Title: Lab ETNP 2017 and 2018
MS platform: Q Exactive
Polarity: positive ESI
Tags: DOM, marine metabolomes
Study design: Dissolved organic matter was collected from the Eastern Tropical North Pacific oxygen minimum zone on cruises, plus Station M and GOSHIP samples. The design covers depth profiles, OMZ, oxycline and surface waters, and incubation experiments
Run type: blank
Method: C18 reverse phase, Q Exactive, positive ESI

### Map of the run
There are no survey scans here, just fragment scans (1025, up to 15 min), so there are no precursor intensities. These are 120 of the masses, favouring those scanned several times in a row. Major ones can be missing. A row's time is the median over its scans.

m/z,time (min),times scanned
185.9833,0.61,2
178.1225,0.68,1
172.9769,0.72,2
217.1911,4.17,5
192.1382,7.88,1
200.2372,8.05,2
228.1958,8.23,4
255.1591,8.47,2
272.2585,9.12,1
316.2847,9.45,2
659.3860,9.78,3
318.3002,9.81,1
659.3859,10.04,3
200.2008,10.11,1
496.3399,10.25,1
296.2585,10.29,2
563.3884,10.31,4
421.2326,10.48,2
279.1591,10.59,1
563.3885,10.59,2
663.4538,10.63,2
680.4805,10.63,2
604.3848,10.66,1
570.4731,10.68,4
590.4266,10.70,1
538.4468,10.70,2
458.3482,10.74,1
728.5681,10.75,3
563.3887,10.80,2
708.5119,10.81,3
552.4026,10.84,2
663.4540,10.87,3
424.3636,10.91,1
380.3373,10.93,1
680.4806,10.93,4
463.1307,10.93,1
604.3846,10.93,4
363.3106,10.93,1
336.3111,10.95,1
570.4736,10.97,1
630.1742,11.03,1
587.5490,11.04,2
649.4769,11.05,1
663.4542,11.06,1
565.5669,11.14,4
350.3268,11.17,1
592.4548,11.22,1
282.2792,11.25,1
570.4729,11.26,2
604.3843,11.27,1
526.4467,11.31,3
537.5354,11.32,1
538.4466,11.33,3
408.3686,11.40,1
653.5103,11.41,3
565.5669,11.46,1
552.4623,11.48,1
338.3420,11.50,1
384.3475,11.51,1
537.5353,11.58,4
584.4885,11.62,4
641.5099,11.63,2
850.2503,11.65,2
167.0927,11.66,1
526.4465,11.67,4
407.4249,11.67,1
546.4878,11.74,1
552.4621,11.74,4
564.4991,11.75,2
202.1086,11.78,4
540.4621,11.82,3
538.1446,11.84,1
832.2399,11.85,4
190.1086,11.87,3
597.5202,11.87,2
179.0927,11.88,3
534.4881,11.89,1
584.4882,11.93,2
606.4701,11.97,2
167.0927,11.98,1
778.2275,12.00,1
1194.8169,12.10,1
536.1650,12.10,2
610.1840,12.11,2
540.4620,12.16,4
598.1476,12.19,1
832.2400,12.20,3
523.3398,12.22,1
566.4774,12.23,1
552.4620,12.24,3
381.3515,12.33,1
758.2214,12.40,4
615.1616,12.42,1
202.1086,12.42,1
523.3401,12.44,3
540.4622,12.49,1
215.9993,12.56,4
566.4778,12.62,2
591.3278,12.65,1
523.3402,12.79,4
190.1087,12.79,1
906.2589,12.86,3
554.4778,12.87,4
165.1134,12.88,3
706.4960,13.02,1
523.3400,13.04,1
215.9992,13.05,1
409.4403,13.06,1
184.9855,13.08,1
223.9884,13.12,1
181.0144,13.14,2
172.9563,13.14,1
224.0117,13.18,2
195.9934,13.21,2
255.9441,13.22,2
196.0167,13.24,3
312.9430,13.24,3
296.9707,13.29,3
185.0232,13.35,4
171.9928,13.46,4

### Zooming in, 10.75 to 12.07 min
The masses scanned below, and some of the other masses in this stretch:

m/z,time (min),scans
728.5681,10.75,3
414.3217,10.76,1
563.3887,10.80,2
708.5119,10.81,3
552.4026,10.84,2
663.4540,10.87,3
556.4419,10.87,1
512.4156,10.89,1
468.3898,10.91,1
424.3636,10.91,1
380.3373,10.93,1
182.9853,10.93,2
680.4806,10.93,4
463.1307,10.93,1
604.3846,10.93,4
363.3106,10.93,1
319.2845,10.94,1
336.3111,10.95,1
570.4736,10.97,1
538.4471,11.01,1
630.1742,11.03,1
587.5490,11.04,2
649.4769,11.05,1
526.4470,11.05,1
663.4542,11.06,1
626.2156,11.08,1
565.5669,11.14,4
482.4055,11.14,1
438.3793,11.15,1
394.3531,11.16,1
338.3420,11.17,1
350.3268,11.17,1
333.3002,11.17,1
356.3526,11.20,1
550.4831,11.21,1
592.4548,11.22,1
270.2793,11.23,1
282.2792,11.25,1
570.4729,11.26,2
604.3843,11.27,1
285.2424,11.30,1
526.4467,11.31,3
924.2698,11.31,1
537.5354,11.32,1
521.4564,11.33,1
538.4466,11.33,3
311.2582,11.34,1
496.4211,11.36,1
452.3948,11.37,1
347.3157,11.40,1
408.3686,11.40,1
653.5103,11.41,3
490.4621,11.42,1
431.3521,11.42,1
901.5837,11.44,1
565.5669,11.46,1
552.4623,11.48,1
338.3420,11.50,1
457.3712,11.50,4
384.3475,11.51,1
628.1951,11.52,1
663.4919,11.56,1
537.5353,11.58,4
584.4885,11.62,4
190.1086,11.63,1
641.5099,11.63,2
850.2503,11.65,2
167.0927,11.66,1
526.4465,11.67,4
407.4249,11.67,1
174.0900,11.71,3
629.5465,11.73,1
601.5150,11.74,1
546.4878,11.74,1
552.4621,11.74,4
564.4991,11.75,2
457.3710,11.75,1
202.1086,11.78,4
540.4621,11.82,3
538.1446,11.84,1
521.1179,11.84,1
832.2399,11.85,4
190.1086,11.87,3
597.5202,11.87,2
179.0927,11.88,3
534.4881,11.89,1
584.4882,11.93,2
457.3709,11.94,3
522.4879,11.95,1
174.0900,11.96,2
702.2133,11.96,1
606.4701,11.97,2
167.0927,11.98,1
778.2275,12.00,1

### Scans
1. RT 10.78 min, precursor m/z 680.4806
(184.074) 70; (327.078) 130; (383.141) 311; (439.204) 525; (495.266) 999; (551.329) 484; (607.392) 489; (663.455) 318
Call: [M+NH4]+ of C42H63O4P; best candidate, uncertain: Tris(2,4-di-tert-butylphenyl)phosphate, CC(C)(C)c1ccc(OP(=O)(Oc2ccc(C(C)(C)C)cc2C(C)(C)C)Oc2ccc(C(C)(C)C)cc2C(C)(C)C)c(C(C)(C)C)c1. (p = 0.67).
Ranked candidates for C42H63O4P [M+NH4]+: Tris(2,4-di-tert-butylphenyl)phosphate, CC(C)(C)c1ccc(OP(=O)(Oc2ccc(C(C)(C)C)cc2C(C)(C)C)Oc2ccc(C(C)(C)C)cc2C(C)(C)C)c(C(C)(C)C)c1, p=67% | not listed, p=33%
Peak formulas, by exact mass: 184.074 C5H15NO4P+ | 327.078 C18H16O4P+ | 383.141 C22H24O4P+ | 439.204 C26H32O4P+ | 495.266 C30H40O4P+ | 551.329 C34H48O4P+ | 607.392 C38H56O4P+ | 663.455 C42H64O4P+

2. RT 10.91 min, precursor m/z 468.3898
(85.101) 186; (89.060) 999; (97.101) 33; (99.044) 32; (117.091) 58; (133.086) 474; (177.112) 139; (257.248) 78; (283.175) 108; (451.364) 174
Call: Likely formula C24H50O7 ([M+NH4]+, ion C24H54NO7+). (p = 0.81).
Ranked candidates for C24H50O7 [M+NH4]+: Hexaethylene glycol monododecyl ether, CCCCCCCCCCCCOCCOCCOCCOCCOCCOCCO, p=38% | CCCCCCCCCCC(C)OCCOCCOCCOCCOCCOCCO (in silico), p=5% | not listed, p=57%
Peak formulas, by exact mass: 85.101 C6H13+ | 117.091 C6H13O2+ | 257.248 C16H33O2+ | 283.175 C12H27O7+ | 451.364 C24H51O7+

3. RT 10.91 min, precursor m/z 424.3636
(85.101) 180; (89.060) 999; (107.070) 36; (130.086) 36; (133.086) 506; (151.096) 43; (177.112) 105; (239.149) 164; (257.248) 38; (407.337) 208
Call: Likely Laureth-5, CCCCCCCCCCCCOCCOCCOCCOCCOCCO or a close isomer (C22H46O6, [M+NH4]+). (p = 0.82).
Peak formulas, by exact mass: 85.101 C6H13+ | 151.096 C6H15O4+ | 239.149 C10H23O6+ | 407.337 C22H47O6+

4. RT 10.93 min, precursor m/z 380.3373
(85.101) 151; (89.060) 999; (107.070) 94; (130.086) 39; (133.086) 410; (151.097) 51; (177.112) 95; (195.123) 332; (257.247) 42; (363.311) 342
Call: Likely 3,6,9,12-Tetraoxatetracosan-1-ol, CCCCCCCCCCCCOCCOCCOCCOCCO or a close isomer (C20H42O5, [M+NH4]+). (p = 0.83).
Peak formulas, by exact mass: 85.101 C6H13+ | 107.070 C4H11O3+ | 151.097 C6H15O4+ | 195.123 C8H19O5+ | 363.311 C20H43O5+

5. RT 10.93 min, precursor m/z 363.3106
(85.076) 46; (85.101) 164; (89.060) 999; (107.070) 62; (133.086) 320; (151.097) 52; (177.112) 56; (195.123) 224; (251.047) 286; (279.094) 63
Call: Appears at about the same time as scan 4, and together they fit one molecule, C20H42O5, as [M+NH4]+ there and [M+H]+ here. [M+H]+ of C20H42O5; a weak lead is 3,6,9,12-Tetraoxatetracosan-1-ol, CCCCCCCCCCCCOCCOCCOCCOCCO or something close to it. (p = 0.67).
Peak formulas, by exact mass: 85.101 C6H13+ | 107.070 C4H11O3+ | 151.097 C6H15O4+ | 195.123 C8H19O5+

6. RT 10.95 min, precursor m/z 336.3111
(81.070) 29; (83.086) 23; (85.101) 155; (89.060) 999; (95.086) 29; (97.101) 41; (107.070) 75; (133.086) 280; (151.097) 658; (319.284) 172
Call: Likely Triethylene Glycol Monododecyl Ether, CCCCCCCCCCCCOCCOCCOCCO or a close isomer (C18H38O4, [M+NH4]+). (p = 0.72).
Peak formulas, by exact mass: 85.101 C6H13+ | 97.101 C7H13+ | 107.070 C4H11O3+ | 151.097 C6H15O4+ | 319.284 C18H39O4+

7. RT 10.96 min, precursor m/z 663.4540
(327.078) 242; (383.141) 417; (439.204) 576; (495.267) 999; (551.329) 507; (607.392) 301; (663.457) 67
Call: Comes out with scan 1, and together they fit one molecule, C42H63O4P, as [M+NH4]+ there and [M+H]+ here. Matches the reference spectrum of Tris(2,4-di-tert-butylphenyl)phosphate. Formula C42H63O4P, ion [M+H]+, structure CC(C)(C)c1ccc(OP(=O)(Oc2ccc(C(C)(C)C)cc2C(C)(C)C)Oc2ccc(C(C)(C)C)cc2C(C)(C)C)c(C(C)(C)C)c1.
Peak formulas, by exact mass: 383.141 C22H24O4P+ | 439.204 C26H32O4P+ | 495.267 C30H40O4P+ | 551.329 C34H48O4P+ | 607.392 C38H56O4P+ | 663.457 C42H64O4P+ precursor

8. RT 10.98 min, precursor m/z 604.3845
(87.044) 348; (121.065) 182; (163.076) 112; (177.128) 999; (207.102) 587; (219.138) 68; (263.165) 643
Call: [M+NH4]+ of C34H50O8, probably Cc1cc(CCC(=O)OCCOCCOCCOC(=O)CCc2cc(C)c(O)c(C(C)(C)C)c2)cc(C(C)(C)C)c1O. (p = 0.85). Class: Benzene and substituted derivatives.
Ranked candidates for C34H50O8 [M+NH4]+: Cc1cc(CCC(=O)OCCOCCOCCOC(=O)CCc2cc(C)c(O)c(C(C)(C)C)c2)cc(C(C)(C)C)c1O, p=85% | not listed, p=15%
Peak formulas, by exact mass: 87.044 C4H7O2+ | 121.065 C8H9O+ | 163.076 C10H11O2+ | 177.128 C12H17O+ from *Cc1cc(C)c(O)c(C(C)(C)C)c1 | 207.102 C12H15O3+ | 219.138 C14H19O2+ from *C(=O)CCc1cc(C)c(O)c(C(C)(C)C)c1 | 263.165 C16H23O3+ from *CCOC(=O)CCc1cc(C)c(O)c(C(C)(C)C)c1

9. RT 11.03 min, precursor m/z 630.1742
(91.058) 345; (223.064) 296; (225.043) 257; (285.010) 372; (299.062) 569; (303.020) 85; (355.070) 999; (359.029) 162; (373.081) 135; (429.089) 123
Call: Likely siloxane background ion. (p = 0.95)

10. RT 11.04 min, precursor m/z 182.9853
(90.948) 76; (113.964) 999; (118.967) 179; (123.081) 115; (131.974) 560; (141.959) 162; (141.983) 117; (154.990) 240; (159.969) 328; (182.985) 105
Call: Likely inorganic or metal-containing ion. This scan alone may not settle the call. (p = 0.78)

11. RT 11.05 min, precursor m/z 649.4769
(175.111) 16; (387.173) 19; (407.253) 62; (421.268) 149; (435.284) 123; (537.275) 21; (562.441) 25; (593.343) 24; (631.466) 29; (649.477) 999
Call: Likely formula C35H66N2O7 ([M+Na]+, ion C35H66N2NaO7+). (p = 0.80).
Ranked candidates for C35H66N2O7 [M+Na]+: NAGlySer 14:0/16:0, CCCCCCCCCCCCCC(=O)OC(CCCCCCCC)CCCCCCC(=O)NCC(=O)NC(CO)C(=O)O, p=10% | CC(C)CCCCCCCCCCCC(CC(=O)NCC(=O)NC(CO)C(=O)O)OC(=O)CCCCCCCCCC(C)C (in silico), p=9% | CCCCCCCCCCCCC(=O)OC(CCCCCCCC)CCCCCCCC(=O)NCC(=O)NC(CO)C(=O)O, p=6% | CC(C)CCCCCCCCCCC(=O)OC(CCCCCCCCCCC(C)C)CC(=O)NCC(=O)NC(CO)C(=O)O (in silico), p=4% | not listed, p=71%
Peak formulas, by exact mass: 175.111 C12H15O+ | 407.253 C20H36N2NaO5+ | 421.268 C21H38N2NaO5+ | 435.284 C22H40N2NaO5+ | 631.466 C35H64N2NaO6+ | 649.477 C35H66N2NaO7+ precursor

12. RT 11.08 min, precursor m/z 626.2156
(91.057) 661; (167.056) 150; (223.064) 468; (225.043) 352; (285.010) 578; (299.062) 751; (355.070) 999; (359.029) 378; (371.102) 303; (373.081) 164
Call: Likely siloxane background ion. (p = 0.95)

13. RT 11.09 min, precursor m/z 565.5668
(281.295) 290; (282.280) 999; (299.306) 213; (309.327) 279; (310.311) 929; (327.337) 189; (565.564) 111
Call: Likely N-[2-(hexadecanoylamino)ethyl]octadecanamide, CCCCCCCCCCCCCCCCCC(=O)NCCNC(=O)CCCCCCCCCCCCCCC or a close isomer (C36H72N2O2, [M+H]+). (p = 0.73).
Peak formulas, by exact mass: 281.295 C18H37N2+ | 282.280 C18H36NO+ | 299.306 C18H39N2O+ | 309.327 C20H41N2+ | 310.311 C20H40NO+ | 327.337 C20H43N2O+ | 565.564 C36H73N2O2+ precursor

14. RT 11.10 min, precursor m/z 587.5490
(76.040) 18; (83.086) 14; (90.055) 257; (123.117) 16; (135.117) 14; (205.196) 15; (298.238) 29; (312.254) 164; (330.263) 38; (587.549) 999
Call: [M+Na]+ of C36H72N2O2; a weak lead is N-[2-(hexadecanoylamino)ethyl]octadecanamide, CCCCCCCCCCCCCCCCCC(=O)NCCNC(=O)CCCCCCCCCCCCCCC or something close to it. This ion alone may not settle the call. (p = 0.51).
Peak formulas, by exact mass: 76.040 C2H6NO2+ | 83.086 C6H11+ | 90.055 C3H8NO2+ | 123.117 C9H15+ | 135.117 C10H15+ | 205.196 C15H25+ | 587.549 C36H72N2NaO2+ precursor

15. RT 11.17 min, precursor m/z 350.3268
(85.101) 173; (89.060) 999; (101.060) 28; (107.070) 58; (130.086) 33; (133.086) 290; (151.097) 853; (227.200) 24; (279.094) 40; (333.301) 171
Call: [M+NH4]+ of C19H40O4; a weak lead is 2-[2-(2-tridecoxyethoxy)ethoxy]ethanol, CCCCCCCCCCCCCOCCOCCOCCO or something close to it. (p = 0.55).
Peak formulas, by exact mass: 85.101 C6H13+ | 107.070 C4H11O3+ | 151.097 C6H15O4+ | 333.301 C19H41O4+

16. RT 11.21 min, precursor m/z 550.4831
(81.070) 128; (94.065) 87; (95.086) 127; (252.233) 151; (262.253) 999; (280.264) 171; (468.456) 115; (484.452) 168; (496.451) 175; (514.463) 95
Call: The ion is C34H64NO4+. (p = 1.00).
Peak formulas, by exact mass: 81.070 C6H9+ | 94.065 C6H8N+ | 95.086 C7H11+ | 252.233 C16H30NO+ | 262.253 C18H32N+ | 280.264 C18H34NO+ | 468.456 C33H58N+ | 484.452 C33H58NO+ | 496.451 C34H58NO+ | 514.463 C34H60NO2+

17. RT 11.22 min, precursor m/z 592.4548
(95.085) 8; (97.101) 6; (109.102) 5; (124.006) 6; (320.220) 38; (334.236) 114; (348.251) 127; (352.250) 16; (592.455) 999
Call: Likely formula C33H63NO6 ([M+Na]+, ion C33H63NNaO6+). (p = 0.79). Class: Carboxylic acids and derivatives. This ion alone may not settle the call.
Peak formulas, by exact mass: 95.085 C7H11+ | 97.101 C7H13+ | 109.102 C8H13+ | 320.220 C17H31NNaO3+ | 334.236 C18H33NNaO3+ | 348.251 C19H35NNaO3+ | 592.455 C33H63NNaO6+ precursor

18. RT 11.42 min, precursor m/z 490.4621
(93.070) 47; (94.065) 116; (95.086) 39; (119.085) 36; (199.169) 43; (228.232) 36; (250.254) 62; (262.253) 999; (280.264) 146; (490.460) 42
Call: The ion is C32H60NO2+. (p = 1.00). Class: Fatty Acyls.
Peak formulas, by exact mass: 93.070 C7H9+ | 94.065 C6H8N+ | 199.169 C12H23O2+ | 250.254 C17H32N+ | 262.253 C18H32N+ | 280.264 C18H34NO+ | 490.460 C32H60NO2+ precursor

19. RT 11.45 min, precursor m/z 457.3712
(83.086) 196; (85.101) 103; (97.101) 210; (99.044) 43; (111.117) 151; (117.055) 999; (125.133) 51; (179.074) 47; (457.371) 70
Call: Candidate ion formulas, none certain: C27H53O3S+ 0.62. Top candidate: [M+H]+ of C27H52O3S. Assuming C27H53O3S+: assigned product ions: 179.074 C7H15O3S+, 125.133 C9H17+, 117.055 C5H9O3+, 111.117 C8H15+, 99.044 C5H7O2+, 97.101 C7H13+, 85.101 C6H13+, 83.086 C6H11+. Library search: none.

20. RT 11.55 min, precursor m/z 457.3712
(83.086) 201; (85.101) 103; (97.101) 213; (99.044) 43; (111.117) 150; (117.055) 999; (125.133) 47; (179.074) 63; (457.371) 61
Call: Candidate ion formulas, none certain: C27H53O3S+ 0.60. Top candidate: [M+H]+ of C27H52O3S. Assuming C27H53O3S+: peaks explained: 179.074 C7H15O3S+, 125.133 C9H17+, 117.055 C5H9O3+, 111.117 C8H15+, 99.044 C5H7O2+, 97.101 C7H13+, 85.101 C6H13+, 83.086 C6H11+. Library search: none.

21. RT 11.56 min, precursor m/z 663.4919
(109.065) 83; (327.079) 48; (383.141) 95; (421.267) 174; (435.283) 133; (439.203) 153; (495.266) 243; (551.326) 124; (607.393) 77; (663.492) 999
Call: Ion formula probably C36H68N2NaO7+.

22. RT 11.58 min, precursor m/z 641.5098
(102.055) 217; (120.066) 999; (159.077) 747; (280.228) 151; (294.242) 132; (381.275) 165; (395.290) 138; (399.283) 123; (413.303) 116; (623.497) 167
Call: [M+H]+ of C36H68N2O7; a weak lead is CC(C)CCCCCCCCCCCC(=O)OC(CCCCCCCCCCC(C)C)CC(=O)NCC(=O)NC(CO)C(=O)O or something close to it. (p = 0.51).
Ranked candidates for C36H68N2O7 [M+H]+: CC(C)CCCCCCCCCCCC(=O)OC(CCCCCCCCCCC(C)C)CC(=O)NCC(=O)NC(CO)C(=O)O, p=11% | Topostin D (D640), CCCCCCCCCCCCCC(CC(=O)NCC(=O)NC(CO)C(=O)O)OC(=O)CCCCCCCCCCCC(C)C, p=8% | not listed, p=81%
Peak formulas, by exact mass: 102.055 C4H8NO2+ | 120.066 C4H10NO3+ | 159.077 C6H11N2O3+ | 280.228 C17H30NO2+ | 294.242 C18H32NO2+ | 381.275 C21H37N2O4+ | 395.290 C22H39N2O4+ | 413.303 C22H41N2O5+

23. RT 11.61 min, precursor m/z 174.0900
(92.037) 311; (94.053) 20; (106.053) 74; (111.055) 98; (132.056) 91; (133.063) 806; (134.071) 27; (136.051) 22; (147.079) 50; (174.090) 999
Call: Fragments with one fitting formula: 132.056 C7H6N3+. No confident formula. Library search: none.

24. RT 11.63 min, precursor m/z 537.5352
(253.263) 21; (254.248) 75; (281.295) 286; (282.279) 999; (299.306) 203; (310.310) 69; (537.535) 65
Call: [M+H]+ of C34H68N2O2; a weak lead is N-[2-(hexadecanoylamino)ethyl]hexadecanamide, CCCCCCCCCCCCCCCC(=O)NCCNC(=O)CCCCCCCCCCCCCCC or something close to it. (p = 0.57). Class: Fatty Acyls.
Peak formulas, by exact mass: 254.248 C16H32NO+ | 281.295 C18H37N2+ | 282.279 C18H36NO+ | 299.306 C18H39N2O+ | 310.310 C20H40NO+ | 537.535 C34H69N2O2+ precursor

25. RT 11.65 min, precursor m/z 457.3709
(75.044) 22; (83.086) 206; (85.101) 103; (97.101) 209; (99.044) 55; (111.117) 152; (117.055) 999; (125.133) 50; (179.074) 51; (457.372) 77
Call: Candidate ion formulas, none certain: C27H53O3S+ 0.61. Top candidate: [M+H]+ of C27H52O3S. Assuming C27H53O3S+: fragments: 179.074 C7H15O3S+, 125.133 C9H17+, 117.055 C5H9O3+, 111.117 C8H15+, 99.044 C5H7O2+, 97.101 C7H13+, 85.101 C6H13+, 83.086 C6H11+. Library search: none.

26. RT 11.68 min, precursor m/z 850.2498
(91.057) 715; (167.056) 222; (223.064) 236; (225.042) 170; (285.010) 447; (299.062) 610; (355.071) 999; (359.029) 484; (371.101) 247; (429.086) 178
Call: Likely siloxane background ion. (p = 0.95)

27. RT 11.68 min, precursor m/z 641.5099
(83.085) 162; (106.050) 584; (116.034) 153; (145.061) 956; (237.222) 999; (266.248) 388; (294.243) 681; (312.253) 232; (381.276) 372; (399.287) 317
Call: Likely formula C36H68N2O7 ([M+H]+, ion C36H69N2O7+). (p = 0.98). Class: Carboxylic acids and derivatives.
Ranked candidates for C36H68N2O7 [M+H]+: CC(C)CCCCCCCCCCCC(=O)OC(CCCCCCCCCCC(C)C)CC(=O)NCC(=O)NC(CO)C(=O)O, p=10% | Topostin D (D640), CCCCCCCCCCCCCC(CC(=O)NCC(=O)NC(CO)C(=O)O)OC(=O)CCCCCCCCCCCC(C)C, p=8% | not listed, p=82%
Peak formulas, by exact mass: 83.085 C6H11+ | 106.050 C3H8NO3+ | 116.034 C4H6NO3+ | 145.061 C5H9N2O3+ | 237.222 C16H29O+ | 266.248 C17H32NO+ | 294.243 C18H32NO2+ | 312.253 C18H34NO3+ | 381.276 C21H37N2O4+ | 399.287 C21H39N2O5+

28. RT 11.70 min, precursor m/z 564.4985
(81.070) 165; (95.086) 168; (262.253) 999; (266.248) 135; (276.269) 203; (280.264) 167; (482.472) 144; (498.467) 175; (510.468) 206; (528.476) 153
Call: The ion is C35H66NO4+. (p = 1.00).
Peak formulas, by exact mass: 81.070 C6H9+ | 95.086 C7H11+ | 262.253 C18H32N+ | 266.248 C17H32NO+ | 276.269 C19H34N+ | 280.264 C18H34NO+ | 482.472 C34H60N+ | 498.467 C34H60NO+ | 510.468 C35H60NO+ | 528.476 C35H62NO2+

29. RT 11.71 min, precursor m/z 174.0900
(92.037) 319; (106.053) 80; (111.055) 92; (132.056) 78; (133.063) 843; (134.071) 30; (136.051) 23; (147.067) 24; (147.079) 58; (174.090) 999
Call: Fragments with one fitting formula: 132.056 C7H6N3+. No confident formula. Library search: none.

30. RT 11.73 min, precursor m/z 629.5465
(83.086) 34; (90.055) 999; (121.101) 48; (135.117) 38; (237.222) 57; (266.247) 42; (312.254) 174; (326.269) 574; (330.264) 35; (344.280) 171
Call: Candidate ion formulas, none certain: C36H73N2O6+ 0.81. Assuming C36H73N2O6+: fragments: 344.280 C19H38NO4+, 326.269 C19H36NO3+, 312.254 C18H34NO3+, 266.247 C17H32NO+, 237.222 C16H29O+, 121.101 C9H13+, 90.055 C3H8NO2+. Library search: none.

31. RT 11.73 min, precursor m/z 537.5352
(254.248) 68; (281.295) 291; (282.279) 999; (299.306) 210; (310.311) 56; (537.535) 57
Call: [M+H]+ of C34H68N2O2; a weak lead is N-[2-(hexadecanoylamino)ethyl]hexadecanamide, CCCCCCCCCCCCCCCC(=O)NCCNC(=O)CCCCCCCCCCCCCCC or something close to it. (p = 0.57). Class: Fatty Acyls.
Peak formulas, by exact mass: 254.248 C16H32NO+ | 281.295 C18H37N2+ | 282.279 C18H36NO+ | 299.306 C18H39N2O+ | 310.311 C20H40NO+ | 537.535 C34H69N2O2+ precursor

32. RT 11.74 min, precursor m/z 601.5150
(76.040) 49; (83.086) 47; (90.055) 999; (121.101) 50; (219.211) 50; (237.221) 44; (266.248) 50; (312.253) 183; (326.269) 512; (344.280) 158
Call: Ion formula probably C34H69N2O6+. This ion alone may not settle the call. (p = 0.83).
Peak formulas, by exact mass: 76.040 C2H6NO2+ | 83.086 C6H11+ | 90.055 C3H8NO2+ | 121.101 C9H13+ | 219.211 C16H27+ | 237.221 C16H29O+ | 266.248 C17H32NO+ | 312.253 C18H34NO3+ | 326.269 C19H36NO3+ | 344.280 C19H38NO4+

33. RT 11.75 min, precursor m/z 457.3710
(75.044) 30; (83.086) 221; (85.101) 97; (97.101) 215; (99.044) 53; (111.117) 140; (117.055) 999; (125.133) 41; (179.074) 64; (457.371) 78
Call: Candidate ion formulas, none certain: C27H53O3S+ 0.62. Top candidate: [M+H]+ of C27H52O3S. Assuming C27H53O3S+: assigned ions: 179.074 C7H15O3S+, 125.133 C9H17+, 117.055 C5H9O3+, 111.117 C8H15+, 99.044 C5H7O2+, 97.101 C7H13+, 85.101 C6H13+, 83.086 C6H11+. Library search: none.

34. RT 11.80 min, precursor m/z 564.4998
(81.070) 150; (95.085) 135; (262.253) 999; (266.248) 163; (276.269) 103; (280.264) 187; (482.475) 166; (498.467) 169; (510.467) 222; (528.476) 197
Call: Tentatively the lipid Cer 35:3;O3 (C35H65NO4, [M+H]+). (p = 0.85).
Peak formulas, by exact mass: 81.070 C6H9+ | 95.085 C7H11+ | 262.253 C18H32N+ | 266.248 C17H32NO+ | 276.269 C19H34N+ | 280.264 C18H34NO+ | 498.467 C34H60NO+ | 510.467 C35H60NO+

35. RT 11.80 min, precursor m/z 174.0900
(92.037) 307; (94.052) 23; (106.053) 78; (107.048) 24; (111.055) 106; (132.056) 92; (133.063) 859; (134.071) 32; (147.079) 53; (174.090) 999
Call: Fragments with one fitting formula: 132.056 C7H6N3+. No confident formula. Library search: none.

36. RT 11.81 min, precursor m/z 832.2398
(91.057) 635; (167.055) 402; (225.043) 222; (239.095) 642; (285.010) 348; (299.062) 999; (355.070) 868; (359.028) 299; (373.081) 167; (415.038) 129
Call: Likely siloxane background ion. (p = 0.95)

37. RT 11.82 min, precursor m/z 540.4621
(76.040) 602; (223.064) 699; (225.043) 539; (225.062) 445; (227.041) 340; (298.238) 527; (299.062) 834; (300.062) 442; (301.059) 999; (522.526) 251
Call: The ion is C32H62NO5+.

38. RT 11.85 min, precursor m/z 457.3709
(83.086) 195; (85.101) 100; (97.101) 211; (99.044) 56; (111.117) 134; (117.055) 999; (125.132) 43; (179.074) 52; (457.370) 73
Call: Candidate ion formulas, none certain: C27H53O3S+ 0.61. Top candidate: [M+H]+ of C27H52O3S. Assuming C27H53O3S+: fragments: 179.074 C7H15O3S+, 125.132 C9H17+, 117.055 C5H9O3+, 111.117 C8H15+, 99.044 C5H7O2+, 97.101 C7H13+, 85.101 C6H13+, 83.086 C6H11+. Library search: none.

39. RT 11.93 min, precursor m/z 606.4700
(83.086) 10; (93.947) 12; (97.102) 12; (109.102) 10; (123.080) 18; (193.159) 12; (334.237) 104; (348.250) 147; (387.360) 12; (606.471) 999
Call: Ion formula probably C34H65NNaO6+. This ion alone may not settle the call. (p = 0.84).
Peak formulas, by exact mass: 83.086 C6H11+ | 97.102 C7H13+ | 109.102 C8H13+ | 123.080 C8H11O+ | 193.159 C13H21O+ | 334.237 C18H33NNaO3+ | 348.250 C19H35NNaO3+ | 387.360 C25H48NaO+ | 606.471 C34H65NNaO6+ precursor

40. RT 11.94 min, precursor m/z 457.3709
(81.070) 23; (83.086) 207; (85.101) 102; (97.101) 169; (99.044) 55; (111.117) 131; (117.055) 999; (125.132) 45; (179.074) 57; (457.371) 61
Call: Candidate ion formulas, none certain: C27H53O3S+ 0.61. Top candidate: [M+H]+ of C27H52O3S. Assuming C27H53O3S+: fragments: 179.074 C7H15O3S+, 125.132 C9H17+, 117.055 C5H9O3+, 111.117 C8H15+, 99.044 C5H7O2+, 97.101 C7H13+, 85.101 C6H13+, 83.086 C6H11+. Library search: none.

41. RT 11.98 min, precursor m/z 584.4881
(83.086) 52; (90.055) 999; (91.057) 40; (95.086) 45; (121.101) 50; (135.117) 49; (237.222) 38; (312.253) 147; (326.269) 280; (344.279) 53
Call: Ion formula probably C34H66NO6+. (p = 0.87). Class: Carboxylic acids and derivatives.
Peak formulas, by exact mass: 83.086 C6H11+ | 90.055 C3H8NO2+ | 95.086 C7H11+ | 121.101 C9H13+ | 135.117 C10H15+ | 312.253 C18H34NO3+ | 326.269 C19H36NO3+ | 344.279 C19H38NO4+

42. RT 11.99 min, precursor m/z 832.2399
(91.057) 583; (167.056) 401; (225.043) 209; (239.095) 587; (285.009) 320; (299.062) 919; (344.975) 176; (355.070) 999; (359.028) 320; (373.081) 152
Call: Likely siloxane background ion. (p = 0.95)

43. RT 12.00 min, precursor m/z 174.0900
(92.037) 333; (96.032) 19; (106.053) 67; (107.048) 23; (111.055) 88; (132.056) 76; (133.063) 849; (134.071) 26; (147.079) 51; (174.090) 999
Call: Fragments with one fitting formula: 132.056 C7H6N3+. No confident formula. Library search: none.

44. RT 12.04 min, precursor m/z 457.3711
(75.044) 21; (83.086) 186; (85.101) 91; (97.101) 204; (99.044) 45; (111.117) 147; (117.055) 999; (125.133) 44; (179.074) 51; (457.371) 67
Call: Candidate ion formulas, none certain: C27H53O3S+ 0.61. Top candidate: [M+H]+ of C27H52O3S. Assuming C27H53O3S+: peaks explained: 179.074 C7H15O3S+, 125.133 C9H17+, 117.055 C5H9O3+, 111.117 C8H15+, 99.044 C5H7O2+, 97.101 C7H13+, 85.101 C6H13+, 83.086 C6H11+. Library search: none.

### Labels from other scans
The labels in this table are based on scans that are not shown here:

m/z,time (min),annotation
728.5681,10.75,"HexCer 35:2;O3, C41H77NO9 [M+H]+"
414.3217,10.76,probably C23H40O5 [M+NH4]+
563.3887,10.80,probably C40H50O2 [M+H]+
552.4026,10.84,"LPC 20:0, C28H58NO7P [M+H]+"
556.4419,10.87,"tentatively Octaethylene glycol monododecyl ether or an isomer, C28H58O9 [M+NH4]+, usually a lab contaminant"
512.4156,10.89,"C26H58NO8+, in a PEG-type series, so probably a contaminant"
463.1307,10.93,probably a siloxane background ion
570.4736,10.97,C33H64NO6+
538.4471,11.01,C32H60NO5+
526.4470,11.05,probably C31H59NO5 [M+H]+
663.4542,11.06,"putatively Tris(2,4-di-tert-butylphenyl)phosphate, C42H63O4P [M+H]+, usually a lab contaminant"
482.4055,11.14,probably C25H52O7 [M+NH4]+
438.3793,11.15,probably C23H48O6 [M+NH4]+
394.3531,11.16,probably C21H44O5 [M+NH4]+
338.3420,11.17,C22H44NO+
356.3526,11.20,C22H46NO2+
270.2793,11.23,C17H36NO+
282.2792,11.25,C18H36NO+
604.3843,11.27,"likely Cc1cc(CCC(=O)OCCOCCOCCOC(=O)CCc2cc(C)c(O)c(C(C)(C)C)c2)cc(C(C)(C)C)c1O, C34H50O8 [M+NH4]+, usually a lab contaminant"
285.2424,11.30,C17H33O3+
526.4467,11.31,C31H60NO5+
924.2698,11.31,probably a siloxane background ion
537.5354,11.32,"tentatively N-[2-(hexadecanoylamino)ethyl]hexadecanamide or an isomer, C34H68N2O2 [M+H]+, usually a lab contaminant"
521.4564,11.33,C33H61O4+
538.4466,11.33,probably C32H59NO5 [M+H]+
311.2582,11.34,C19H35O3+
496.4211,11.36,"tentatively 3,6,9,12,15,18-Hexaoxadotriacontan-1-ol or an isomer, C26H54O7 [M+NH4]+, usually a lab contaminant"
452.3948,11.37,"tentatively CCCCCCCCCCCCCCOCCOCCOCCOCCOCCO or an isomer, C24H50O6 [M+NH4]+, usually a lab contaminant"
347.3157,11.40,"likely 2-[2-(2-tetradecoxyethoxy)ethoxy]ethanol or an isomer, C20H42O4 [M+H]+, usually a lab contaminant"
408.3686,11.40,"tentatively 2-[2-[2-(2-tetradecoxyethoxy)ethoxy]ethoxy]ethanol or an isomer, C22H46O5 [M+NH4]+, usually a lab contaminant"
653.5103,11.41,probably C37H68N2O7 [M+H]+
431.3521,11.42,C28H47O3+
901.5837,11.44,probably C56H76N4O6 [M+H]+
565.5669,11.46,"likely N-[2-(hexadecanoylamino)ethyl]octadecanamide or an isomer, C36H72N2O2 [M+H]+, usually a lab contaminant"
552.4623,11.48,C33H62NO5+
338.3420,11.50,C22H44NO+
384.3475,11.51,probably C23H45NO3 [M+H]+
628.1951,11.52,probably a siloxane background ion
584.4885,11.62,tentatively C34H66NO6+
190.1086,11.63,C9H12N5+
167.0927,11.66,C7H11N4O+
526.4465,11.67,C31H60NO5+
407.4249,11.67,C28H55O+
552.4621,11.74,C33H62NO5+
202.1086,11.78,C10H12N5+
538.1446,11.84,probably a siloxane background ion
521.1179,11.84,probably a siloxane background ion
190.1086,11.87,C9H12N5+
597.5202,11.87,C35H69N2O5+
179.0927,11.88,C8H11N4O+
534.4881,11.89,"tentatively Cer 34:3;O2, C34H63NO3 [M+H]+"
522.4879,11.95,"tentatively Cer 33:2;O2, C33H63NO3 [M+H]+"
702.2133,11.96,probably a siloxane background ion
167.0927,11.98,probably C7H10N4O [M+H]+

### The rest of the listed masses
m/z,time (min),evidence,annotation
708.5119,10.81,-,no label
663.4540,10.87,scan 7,"putatively Tris(2,4-di-tert-butylphenyl)phosphate, C42H63O4P [M+H]+, usually a lab contaminant"
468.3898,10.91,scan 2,"probably C24H50O7 [M+NH4]+, in a PEG-type series, so probably a contaminant"
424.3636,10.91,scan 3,"likely Laureth-5 or an isomer, C22H46O6 [M+NH4]+, usually a lab contaminant"
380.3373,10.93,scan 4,"likely 3,6,9,12-Tetraoxatetracosan-1-ol or an isomer, C20H42O5 [M+NH4]+, usually a lab contaminant"
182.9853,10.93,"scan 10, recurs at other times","probably an inorganic or metal-containing ion (perhaps background, or a peak's tail)"
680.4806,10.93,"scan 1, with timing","probably [M+NH4]+ of the molecule that gives 663.4540 (putatively Tris(2,4-di-tert-butylphenyl)phosphate), usually a lab contaminant"
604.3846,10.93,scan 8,"likely Cc1cc(CCC(=O)OCCOCCOCCOC(=O)CCc2cc(C)c(O)c(C(C)(C)C)c2)cc(C(C)(C)C)c1O, C34H50O8 [M+NH4]+, usually a lab contaminant"
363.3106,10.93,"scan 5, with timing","probably [M+H]+ of the molecule that gives 380.3373 (likely 3,6,9,12-Tetraoxatetracosan-1-ol or an isomer), usually a lab contaminant"
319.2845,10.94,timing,"probably [M+H]+ of the molecule that gives 336.3111 (likely Triethylene Glycol Monododecyl Ether or an isomer), usually a lab contaminant"
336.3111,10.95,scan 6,"likely Triethylene Glycol Monododecyl Ether or an isomer, C18H38O4 [M+NH4]+, usually a lab contaminant"
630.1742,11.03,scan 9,probably a siloxane background ion
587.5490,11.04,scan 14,"tentatively N-[2-(hexadecanoylamino)ethyl]octadecanamide or an isomer, C36H72N2O2 [M+Na]+, usually a lab contaminant"
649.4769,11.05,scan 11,probably C35H66N2O7 [M+Na]+
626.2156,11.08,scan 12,probably a siloxane background ion
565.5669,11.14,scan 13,"likely N-[2-(hexadecanoylamino)ethyl]octadecanamide or an isomer, C36H72N2O2 [M+H]+, usually a lab contaminant"
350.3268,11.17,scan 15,"tentatively 2-[2-(2-tridecoxyethoxy)ethoxy]ethanol or an isomer, C19H40O4 [M+NH4]+, usually a lab contaminant"
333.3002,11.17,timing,"probably [M+H]+ of the molecule that gives 350.3268 (tentatively 2-[2-(2-tridecoxyethoxy)ethoxy]ethanol or an isomer), usually a lab contaminant"
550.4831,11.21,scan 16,C34H64NO4+
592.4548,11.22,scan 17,probably C33H63NO6 [M+Na]+
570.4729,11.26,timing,probably [M+H]+ of the molecule that gives 592.4548 (C33H63NO6)
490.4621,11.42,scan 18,C32H60NO2+
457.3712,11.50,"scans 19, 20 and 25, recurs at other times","no label (perhaps background, or a peak's tail)"
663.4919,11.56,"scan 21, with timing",probably [M+Na]+ of the molecule that gives 641.5099 (C36H68N2O7)
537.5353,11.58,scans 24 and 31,"tentatively N-[2-(hexadecanoylamino)ethyl]hexadecanamide or an isomer, C34H68N2O2 [M+H]+, usually a lab contaminant"
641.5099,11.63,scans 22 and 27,"tentatively CC(C)CCCCCCCCCCCC(=O)OC(CCCCCCCCCCC(C)C)CC(=O)NCC(=O)NC(CO)C(=O)O or an isomer, C36H68N2O7 [M+H]+"
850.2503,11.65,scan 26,probably a siloxane background ion
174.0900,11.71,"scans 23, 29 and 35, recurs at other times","no label (perhaps background, or a peak's tail)"
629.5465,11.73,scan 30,no label
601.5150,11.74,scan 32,tentatively C34H69N2O6+
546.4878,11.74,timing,probably [M+H-H2O]+ of the molecule that gives 564.4991 (tentatively Cer 35:3;O3)
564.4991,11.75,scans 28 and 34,"tentatively Cer 35:3;O3, C35H65NO4 [M+H]+"
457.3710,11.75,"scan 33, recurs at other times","no label (perhaps background, or a peak's tail)"
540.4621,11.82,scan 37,probably C32H62NO5+
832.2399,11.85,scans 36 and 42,probably a siloxane background ion
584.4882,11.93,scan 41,tentatively C34H66NO6+
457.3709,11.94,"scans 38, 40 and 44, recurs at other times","no label (perhaps background, or a peak's tail)"
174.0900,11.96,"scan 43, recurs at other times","no label (perhaps background, or a peak's tail)"
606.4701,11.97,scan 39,tentatively C34H65NNaO6+
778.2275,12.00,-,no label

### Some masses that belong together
- At 10.87 min, 2 masses probably come from one molecule, putatively Tris(2,4-di-tert-butylphenyl)phosphate (C42H63O4P), usually a lab contaminant: 663.4540 [M+H]+ and 680.4806 [M+NH4]+.
- At 10.93 min, 2 masses probably come from one molecule, likely 3,6,9,12-Tetraoxatetracosan-1-ol or an isomer (C20H42O5), usually a lab contaminant: 380.3373 [M+NH4]+ and 363.3106 [M+H]+.
- At 10.95 min, 2 masses probably come from one molecule, likely Triethylene Glycol Monododecyl Ether or an isomer (C18H38O4), usually a lab contaminant: 336.3111 [M+NH4]+ and 319.2845 [M+H]+.
- At 11.17 min, 2 masses probably come from one molecule, tentatively 2-[2-(2-tridecoxyethoxy)ethoxy]ethanol or an isomer (C19H40O4), usually a lab contaminant: 350.3268 [M+NH4]+ and 333.3002 [M+H]+.
- At 11.22 min, 2 masses probably come from one molecule, C33H63NO6: 592.4548 [M+Na]+ and 570.4729 [M+H]+.
- At 11.63 min, 2 masses probably come from one molecule, tentatively CC(C)CCCCCCCCCCCC(=O)OC(CCCCCCCCCCC(C)C)CC(=O)NCC(=O)NC(CO)C(=O)O or an isomer (C36H68N2O7): 641.5099 [M+H]+ and 663.4919 [M+Na]+.
- At 11.75 min, 2 masses probably come from one molecule, tentatively Cer 35:3;O3 (C35H65NO4): 564.4991 [M+H]+ and 546.4878 [M+H-H2O]+.